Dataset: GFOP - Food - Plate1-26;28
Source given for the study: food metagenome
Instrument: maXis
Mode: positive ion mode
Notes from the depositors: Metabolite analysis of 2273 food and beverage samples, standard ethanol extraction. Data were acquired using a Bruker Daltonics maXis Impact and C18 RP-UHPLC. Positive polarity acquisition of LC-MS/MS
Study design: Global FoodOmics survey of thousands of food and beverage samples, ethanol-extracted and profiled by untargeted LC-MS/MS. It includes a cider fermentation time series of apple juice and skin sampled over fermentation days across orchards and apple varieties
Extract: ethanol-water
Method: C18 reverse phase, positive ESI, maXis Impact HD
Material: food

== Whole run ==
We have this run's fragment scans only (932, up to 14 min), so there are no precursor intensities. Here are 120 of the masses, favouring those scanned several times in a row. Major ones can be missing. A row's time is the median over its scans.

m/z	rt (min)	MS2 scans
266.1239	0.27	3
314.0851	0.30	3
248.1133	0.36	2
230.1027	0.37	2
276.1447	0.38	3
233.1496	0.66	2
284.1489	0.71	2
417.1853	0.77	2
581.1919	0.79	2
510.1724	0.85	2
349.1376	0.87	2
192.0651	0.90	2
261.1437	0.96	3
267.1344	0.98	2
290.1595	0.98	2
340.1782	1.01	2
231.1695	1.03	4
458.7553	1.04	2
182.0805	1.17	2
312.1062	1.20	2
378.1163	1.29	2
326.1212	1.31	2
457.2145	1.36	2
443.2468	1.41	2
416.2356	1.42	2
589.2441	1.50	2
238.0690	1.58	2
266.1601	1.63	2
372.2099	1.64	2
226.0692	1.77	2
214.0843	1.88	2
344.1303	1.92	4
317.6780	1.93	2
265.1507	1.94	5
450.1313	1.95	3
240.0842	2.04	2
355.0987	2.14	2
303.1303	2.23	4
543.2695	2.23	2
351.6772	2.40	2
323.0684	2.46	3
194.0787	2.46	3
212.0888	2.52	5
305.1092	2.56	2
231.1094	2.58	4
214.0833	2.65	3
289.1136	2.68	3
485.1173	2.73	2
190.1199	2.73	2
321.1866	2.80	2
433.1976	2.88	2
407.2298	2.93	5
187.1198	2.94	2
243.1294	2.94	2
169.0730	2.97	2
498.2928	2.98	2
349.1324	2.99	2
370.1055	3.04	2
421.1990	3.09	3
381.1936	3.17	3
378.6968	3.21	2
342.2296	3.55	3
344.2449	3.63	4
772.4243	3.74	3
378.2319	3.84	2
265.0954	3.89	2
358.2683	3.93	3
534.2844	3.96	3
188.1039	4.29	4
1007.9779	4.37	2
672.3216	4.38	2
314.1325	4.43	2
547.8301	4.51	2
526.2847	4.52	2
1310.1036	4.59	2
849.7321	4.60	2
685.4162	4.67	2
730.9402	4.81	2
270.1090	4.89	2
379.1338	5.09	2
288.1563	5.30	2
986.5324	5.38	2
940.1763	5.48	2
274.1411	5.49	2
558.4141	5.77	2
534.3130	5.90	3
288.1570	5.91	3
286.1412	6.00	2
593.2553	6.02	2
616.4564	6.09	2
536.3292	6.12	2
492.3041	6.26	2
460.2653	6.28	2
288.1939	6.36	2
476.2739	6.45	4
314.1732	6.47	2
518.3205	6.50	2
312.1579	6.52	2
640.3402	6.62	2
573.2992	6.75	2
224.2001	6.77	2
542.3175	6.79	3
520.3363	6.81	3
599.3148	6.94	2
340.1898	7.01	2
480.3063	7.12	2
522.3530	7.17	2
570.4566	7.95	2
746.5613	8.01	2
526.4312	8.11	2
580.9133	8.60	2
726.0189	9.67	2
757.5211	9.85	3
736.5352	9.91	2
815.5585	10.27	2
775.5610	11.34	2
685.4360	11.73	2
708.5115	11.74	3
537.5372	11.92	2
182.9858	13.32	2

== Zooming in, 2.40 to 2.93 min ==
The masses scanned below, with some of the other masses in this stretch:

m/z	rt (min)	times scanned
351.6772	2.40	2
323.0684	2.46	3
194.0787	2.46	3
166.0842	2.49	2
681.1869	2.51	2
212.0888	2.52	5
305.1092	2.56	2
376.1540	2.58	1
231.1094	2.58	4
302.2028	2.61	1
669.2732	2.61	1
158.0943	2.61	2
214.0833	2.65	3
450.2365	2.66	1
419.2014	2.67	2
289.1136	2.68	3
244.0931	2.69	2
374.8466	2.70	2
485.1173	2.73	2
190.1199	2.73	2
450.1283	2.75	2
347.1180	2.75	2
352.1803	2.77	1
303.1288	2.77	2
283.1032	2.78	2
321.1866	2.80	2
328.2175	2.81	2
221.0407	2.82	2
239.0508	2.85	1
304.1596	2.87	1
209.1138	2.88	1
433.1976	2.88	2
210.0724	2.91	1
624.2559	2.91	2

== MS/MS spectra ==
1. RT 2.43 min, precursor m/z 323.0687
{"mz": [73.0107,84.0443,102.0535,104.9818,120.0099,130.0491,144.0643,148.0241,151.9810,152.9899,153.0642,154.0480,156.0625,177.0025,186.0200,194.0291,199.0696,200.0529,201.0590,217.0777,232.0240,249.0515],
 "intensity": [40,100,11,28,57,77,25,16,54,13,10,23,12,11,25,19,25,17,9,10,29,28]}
Neutral losses: C5H7NO3 to 194.0291. Tentatively gamma-glutamyl-S-allylmercaptocysteine, C=CCSSCC(NC(=O)CCC(N)C(=O)O)C(=O)O (C11H18N2O5S2, [M+H]+).
Candidates for C11H18N2O5S2 [M+H]+, with the chance of each: gamma-glutamyl-S-allylmercaptocysteine, C=CCSSCC(NC(=O)CCC(N)C(=O)O)C(=O)O 68% | other 32%

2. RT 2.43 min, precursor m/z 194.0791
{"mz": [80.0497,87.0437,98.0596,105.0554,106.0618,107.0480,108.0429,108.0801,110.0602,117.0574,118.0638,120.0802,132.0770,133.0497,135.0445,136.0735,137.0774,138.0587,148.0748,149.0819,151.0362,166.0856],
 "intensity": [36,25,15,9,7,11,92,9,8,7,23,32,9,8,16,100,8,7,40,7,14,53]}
Neutral losses: CO to 166.0856, CH2O2 to 148.0748, C2H2O3 to 120.0802. Ion formula C10H12NO3+; adduct and structure open.

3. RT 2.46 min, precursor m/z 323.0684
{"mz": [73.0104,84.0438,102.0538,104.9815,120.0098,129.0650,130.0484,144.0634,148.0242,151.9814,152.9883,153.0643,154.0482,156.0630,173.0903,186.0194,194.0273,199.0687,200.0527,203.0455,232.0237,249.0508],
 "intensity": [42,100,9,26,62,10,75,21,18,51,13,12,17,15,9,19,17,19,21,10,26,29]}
Neutral losses: C5H7NO3 to 194.0273. Tentatively gamma-glutamyl-S-allylmercaptocysteine, C=CCSSCC(NC(=O)CCC(N)C(=O)O)C(=O)O (C11H18N2O5S2, [M+H]+).
Candidates for C11H18N2O5S2 [M+H]+, with the chance of each: gamma-glutamyl-S-allylmercaptocysteine, C=CCSSCC(NC(=O)CCC(N)C(=O)O)C(=O)O 68% | other 32%

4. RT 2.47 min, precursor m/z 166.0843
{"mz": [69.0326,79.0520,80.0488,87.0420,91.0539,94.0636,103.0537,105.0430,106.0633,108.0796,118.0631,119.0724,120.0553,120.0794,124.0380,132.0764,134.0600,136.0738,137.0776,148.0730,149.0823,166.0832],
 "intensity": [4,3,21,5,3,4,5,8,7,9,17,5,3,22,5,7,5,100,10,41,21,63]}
Neutral losses: H2O to 148.0730, CH2O to 136.0738, CH2O2 to 120.0794.

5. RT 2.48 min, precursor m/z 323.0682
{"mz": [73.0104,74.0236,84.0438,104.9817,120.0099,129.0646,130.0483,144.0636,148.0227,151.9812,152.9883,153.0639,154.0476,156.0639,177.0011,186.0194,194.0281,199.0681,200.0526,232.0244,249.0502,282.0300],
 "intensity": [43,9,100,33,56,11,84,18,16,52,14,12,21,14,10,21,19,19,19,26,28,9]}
Neutral losses: C5H7NO3 to 194.0281. Tentatively gamma-glutamyl-S-allylmercaptocysteine, C=CCSSCC(NC(=O)CCC(N)C(=O)O)C(=O)O (C11H18N2O5S2, [M+H]+).
Candidates for C11H18N2O5S2 [M+H]+, with the chance of each: gamma-glutamyl-S-allylmercaptocysteine, C=CCSSCC(NC(=O)CCC(N)C(=O)O)C(=O)O 68% | other 32%

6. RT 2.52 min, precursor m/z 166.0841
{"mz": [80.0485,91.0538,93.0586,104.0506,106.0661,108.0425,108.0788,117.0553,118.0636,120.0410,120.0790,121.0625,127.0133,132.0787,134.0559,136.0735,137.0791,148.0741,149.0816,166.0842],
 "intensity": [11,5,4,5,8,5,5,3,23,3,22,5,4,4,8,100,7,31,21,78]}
Neutral losses: H2O to 148.0741, CH2O to 136.0735, CH2O2 to 120.0790. C9H12NO2+; most likely C9H11NO2 as [M+H]+. No structure assigned.

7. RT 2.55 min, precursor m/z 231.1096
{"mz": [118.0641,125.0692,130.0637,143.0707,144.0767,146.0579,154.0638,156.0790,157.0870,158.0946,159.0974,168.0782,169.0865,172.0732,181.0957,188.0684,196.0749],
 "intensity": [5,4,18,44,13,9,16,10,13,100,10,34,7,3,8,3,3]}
Neutral losses: C2H5NO2 to 156.0790. Likely Tetrahydroharman-3-carboxylic acid, CC1NC(C(=O)O)Cc2c1[nH]c1ccccc21 (C13H14N2O2, [M+H]+).
Candidates for C13H14N2O2 [M+H]+, with the chance of each: Tetrahydroharman-3-carboxylic acid, CC1NC(C(=O)O)Cc2c1[nH]c1ccccc21 73% | CC1c2c([nH]c3ccccc23)CNC1C(=O)O 4% | other 23%

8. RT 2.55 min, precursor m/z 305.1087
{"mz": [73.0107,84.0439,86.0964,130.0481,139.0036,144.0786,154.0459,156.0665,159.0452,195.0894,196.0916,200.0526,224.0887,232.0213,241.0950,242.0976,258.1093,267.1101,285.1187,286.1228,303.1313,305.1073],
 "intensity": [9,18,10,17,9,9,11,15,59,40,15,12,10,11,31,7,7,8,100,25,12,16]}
Neutral losses: CH2O2 + H2O to 241.0950. Low-mass fragments fit 86.0964 C5H12N+.

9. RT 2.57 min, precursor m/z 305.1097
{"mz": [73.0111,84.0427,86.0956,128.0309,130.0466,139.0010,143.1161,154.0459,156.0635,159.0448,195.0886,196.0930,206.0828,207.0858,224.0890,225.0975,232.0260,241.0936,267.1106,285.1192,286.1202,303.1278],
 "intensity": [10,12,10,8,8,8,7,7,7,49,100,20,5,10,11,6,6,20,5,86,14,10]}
Neutral losses: CH2O2 + H2O to 241.0936. Low-mass fragments fit 86.0956 C5H12N+.

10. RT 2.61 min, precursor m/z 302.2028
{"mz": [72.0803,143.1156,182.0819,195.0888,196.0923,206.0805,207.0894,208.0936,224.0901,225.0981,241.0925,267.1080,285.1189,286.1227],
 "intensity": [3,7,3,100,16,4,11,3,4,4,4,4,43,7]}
C14H28N3O4+; most likely C14H27N3O4 as [M+H]+. No structure assigned. Much of the strong signal is not assigned to this ion.

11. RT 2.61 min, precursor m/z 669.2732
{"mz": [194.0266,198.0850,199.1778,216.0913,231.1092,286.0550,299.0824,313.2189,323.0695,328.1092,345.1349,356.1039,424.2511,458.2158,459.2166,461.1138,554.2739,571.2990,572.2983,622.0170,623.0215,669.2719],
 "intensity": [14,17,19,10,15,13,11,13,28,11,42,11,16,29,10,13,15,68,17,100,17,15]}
Neutral losses: H3PO4 to 571.2990.

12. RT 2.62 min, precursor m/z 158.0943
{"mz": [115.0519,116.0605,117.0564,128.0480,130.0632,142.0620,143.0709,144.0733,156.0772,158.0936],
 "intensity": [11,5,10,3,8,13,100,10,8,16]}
Ion formula C11H12N+; adduct and structure open. May be an in-source fragment. Much of the strong signal is not assigned to this ion.

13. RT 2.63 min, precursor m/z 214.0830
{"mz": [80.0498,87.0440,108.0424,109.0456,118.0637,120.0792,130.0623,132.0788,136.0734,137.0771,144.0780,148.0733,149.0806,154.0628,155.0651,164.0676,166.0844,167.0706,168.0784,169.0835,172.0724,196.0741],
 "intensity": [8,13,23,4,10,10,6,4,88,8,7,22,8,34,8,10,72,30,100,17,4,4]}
Elutes with scan 7, and the two masses fit one molecule, C13H14N2O2, as [M+H]+ there and [M+H-NH3]+ here. So this ion is probably C13H12NO2+.

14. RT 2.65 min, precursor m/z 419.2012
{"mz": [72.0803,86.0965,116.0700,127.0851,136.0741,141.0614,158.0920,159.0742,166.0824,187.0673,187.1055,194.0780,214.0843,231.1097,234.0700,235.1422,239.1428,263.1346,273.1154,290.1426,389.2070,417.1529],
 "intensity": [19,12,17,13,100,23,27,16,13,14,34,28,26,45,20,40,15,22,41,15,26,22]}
Neutral losses: C6H12O6 to 239.1428. Low-mass fragments fit 116.0700 C5H10NO2+, 86.0965 C5H12N+, 72.0803 C4H10N+.

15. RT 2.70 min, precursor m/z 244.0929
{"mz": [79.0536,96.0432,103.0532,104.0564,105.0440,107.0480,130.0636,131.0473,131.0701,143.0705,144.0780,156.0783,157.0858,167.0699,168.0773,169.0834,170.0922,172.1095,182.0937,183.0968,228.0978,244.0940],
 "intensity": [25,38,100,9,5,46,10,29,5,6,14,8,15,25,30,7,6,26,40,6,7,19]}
C14H14NO3+; most likely C14H13NO3 as [M+H]+. No structure assigned.
Candidates, with the chance of each: 3-phenyl-2-pyridin-2-yloxypropanoic acid, O=C(O)C(Cc1ccccc1)Oc1ccccn1 as [M+H]+ 15% | 2-(2-formylpyrrol-1-yl)-3-phenylpropanoic acid, O=Cc1cccn1C(Cc1ccccc1)C(=O)O as [M+H]+ 6% | 2-(3-hydroxypyridin-1-ium-1-yl)-3-phenylpropanoate, O=C(O)C(Cc1ccccc1)[n+]1cccc(O)c1 as [M]+ 4% | 3-(4-oxo-1-pyridinyl)-2-phenylpropanoic acid, O=C(O)C(Cn1ccc(=O)cc1)c1ccccc1 as [M+H]+ 4% | other 71%

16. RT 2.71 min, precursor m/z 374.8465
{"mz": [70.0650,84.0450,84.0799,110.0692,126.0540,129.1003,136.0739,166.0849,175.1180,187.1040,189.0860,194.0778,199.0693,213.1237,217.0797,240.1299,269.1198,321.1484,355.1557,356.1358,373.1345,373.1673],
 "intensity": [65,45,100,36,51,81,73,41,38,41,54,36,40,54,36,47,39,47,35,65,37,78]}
Low-mass fragments fit 84.0799 C5H10N+, 84.0450 C4H6NO+, 70.0650 C4H8N+.

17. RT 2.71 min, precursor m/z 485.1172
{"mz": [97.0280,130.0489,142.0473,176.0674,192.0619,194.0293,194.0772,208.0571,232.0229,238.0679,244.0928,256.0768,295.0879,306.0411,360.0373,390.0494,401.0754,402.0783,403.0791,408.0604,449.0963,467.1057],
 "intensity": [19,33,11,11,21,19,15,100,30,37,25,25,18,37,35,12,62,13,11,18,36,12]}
Neutral losses: H2O to 467.1057, 2 H2O to 449.0963. Ranked ion formulas (unconfirmed): C23H21N2O10+ 0.25.

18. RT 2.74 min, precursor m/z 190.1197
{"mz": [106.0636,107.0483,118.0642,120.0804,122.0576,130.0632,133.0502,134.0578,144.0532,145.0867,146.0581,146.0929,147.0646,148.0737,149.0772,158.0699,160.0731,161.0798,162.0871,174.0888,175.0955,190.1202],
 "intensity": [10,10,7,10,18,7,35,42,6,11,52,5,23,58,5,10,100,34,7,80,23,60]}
Neutral losses: C3H6 to 148.0737, C4H8 to 134.0578, C5H8 to 122.0576.

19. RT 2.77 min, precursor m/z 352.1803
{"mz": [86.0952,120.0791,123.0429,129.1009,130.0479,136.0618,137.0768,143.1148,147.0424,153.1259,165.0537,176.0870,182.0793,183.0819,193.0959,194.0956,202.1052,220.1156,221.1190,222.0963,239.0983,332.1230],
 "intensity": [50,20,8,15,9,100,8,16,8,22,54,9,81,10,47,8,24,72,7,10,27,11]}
Low-mass fragments fit 86.0952 C5H12N+.

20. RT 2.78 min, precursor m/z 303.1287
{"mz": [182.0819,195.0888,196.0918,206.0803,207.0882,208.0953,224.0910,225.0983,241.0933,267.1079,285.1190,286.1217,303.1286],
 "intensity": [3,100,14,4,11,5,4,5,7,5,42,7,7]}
Neutral losses: H2O to 285.1190. Tentatively Aspergillspin B, OCC(O)C(O)CC(O)c1nccc2c1[nH]c1ccccc12 (C16H18N2O4, [M+H]+). A better scan would help confirm this.
Candidates for C16H18N2O4 [M+H]+, with the chance of each: Aspergillspin B, OCC(O)C(O)CC(O)c1nccc2c1[nH]c1ccccc12 56% | other 44%

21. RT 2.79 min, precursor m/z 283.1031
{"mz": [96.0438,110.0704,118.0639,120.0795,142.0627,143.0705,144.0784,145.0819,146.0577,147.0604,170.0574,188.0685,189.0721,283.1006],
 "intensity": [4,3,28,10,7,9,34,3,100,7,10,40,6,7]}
Ion formula C16H15N2O3+; adduct and structure open.

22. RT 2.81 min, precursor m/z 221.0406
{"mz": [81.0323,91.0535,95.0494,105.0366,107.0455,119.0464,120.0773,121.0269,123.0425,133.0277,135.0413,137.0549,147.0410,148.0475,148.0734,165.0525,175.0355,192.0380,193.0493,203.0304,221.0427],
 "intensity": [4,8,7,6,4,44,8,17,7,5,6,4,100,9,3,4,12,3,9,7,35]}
Neutral losses: CH2O2 to 175.0355, C2H2O3 to 147.0410. Ranked ion formulas (unconfirmed): C9H10NaO5+ 0.42.

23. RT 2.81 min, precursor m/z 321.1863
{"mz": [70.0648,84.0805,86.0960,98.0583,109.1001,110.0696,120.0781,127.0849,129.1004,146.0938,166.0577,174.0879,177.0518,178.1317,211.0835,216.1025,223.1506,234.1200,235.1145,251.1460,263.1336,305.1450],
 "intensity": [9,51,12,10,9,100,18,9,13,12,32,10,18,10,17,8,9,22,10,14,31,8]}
Low-mass fragments fit 86.0960 C5H12N+, 84.0805 C5H10N+, 70.0648 C4H8N+.

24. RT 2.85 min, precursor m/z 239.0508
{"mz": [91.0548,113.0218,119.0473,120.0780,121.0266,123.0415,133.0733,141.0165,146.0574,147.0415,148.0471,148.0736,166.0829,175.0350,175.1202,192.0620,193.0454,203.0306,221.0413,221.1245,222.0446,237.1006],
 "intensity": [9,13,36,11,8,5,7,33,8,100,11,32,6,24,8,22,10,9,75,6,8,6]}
Neutral losses: H2O to 221.0413, CH2O2 + H2O to 175.0350. Ranked ion formulas (unconfirmed): C9H12NaO6+ 0.64. The first would be C9H12O6 as [M+Na]+.

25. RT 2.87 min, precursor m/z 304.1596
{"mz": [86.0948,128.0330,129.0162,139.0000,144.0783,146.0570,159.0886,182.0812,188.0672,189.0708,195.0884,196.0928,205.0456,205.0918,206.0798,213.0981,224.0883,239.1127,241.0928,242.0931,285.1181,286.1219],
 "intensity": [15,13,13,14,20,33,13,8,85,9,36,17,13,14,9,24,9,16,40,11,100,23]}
Neutral losses: C3H9NO2 to 213.0981. Low-mass fragments fit 86.0948 C5H12N+.

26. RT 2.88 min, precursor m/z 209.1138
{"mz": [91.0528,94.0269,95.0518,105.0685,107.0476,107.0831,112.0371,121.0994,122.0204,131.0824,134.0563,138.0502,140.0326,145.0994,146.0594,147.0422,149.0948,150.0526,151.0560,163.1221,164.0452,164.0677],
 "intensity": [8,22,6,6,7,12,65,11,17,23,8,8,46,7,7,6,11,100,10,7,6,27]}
Neutral losses: C2H4O2 to 149.0948. Ion formula probably C12H17O3+. Much of the strong signal is not assigned to this ion.

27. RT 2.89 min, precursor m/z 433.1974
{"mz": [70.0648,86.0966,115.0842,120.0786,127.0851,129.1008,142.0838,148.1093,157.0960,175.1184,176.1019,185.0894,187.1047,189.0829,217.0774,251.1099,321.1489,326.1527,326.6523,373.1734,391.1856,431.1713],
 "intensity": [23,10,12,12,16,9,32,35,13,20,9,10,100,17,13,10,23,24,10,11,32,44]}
Neutral losses: C2H2O to 391.1856. Low-mass fragments fit 86.0966 C5H12N+, 70.0648 C4H8N+.

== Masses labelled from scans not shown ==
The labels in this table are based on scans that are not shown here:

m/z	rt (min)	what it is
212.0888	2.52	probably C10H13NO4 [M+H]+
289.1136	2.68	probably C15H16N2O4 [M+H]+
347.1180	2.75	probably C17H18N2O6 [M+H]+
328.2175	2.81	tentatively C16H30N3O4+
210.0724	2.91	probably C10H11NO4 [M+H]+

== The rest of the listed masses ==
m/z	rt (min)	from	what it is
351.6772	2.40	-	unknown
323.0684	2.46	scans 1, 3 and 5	tentatively gamma-glutamyl-S-allylmercaptocysteine, C11H18N2O5S2 [M+H]+
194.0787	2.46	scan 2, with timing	probably [M+H-H2O]+ of the molecule that gives 212.0888 (C10H13NO4)
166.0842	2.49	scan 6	probably C9H11NO2 [M+H]+
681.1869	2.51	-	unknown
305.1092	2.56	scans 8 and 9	unknown
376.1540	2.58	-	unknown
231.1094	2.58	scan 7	likely Tetrahydroharman-3-carboxylic acid, C13H14N2O2 [M+H]+
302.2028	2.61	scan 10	probably C14H27N3O4 [M+H]+ (the spectrum may be mixed)
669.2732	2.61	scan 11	unknown
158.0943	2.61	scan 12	probably C11H12N+ (the spectrum may be mixed)
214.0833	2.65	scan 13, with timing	probably [M+H-NH3]+ of the molecule that gives 231.1094 (likely Tetrahydroharman-3-carboxylic acid)
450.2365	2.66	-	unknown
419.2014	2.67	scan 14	unknown
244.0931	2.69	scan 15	probably C14H13NO3 [M+H]+
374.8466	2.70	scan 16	unknown
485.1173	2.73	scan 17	unknown
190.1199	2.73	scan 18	unknown
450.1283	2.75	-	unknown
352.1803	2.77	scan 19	unknown
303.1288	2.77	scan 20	tentatively Aspergillspin B, C16H18N2O4 [M+H]+
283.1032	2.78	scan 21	probably C16H15N2O3+
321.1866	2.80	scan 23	unknown
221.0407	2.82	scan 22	unknown
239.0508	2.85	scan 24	unknown
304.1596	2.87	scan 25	unknown
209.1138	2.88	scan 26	tentatively C12H17O3+ (the spectrum may be mixed)
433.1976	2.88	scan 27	unknown
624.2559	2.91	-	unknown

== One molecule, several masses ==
- At 2.52 min, 2 masses probably come from one molecule, C10H13NO4: 212.0888 [M+H]+ and 194.0787 [M+H-H2O]+.
- At 2.58 min, 2 masses probably come from one molecule, likely Tetrahydroharman-3-carboxylic acid (C13H14N2O2): 231.1094 [M+H]+ and 214.0833 [M+H-NH3]+.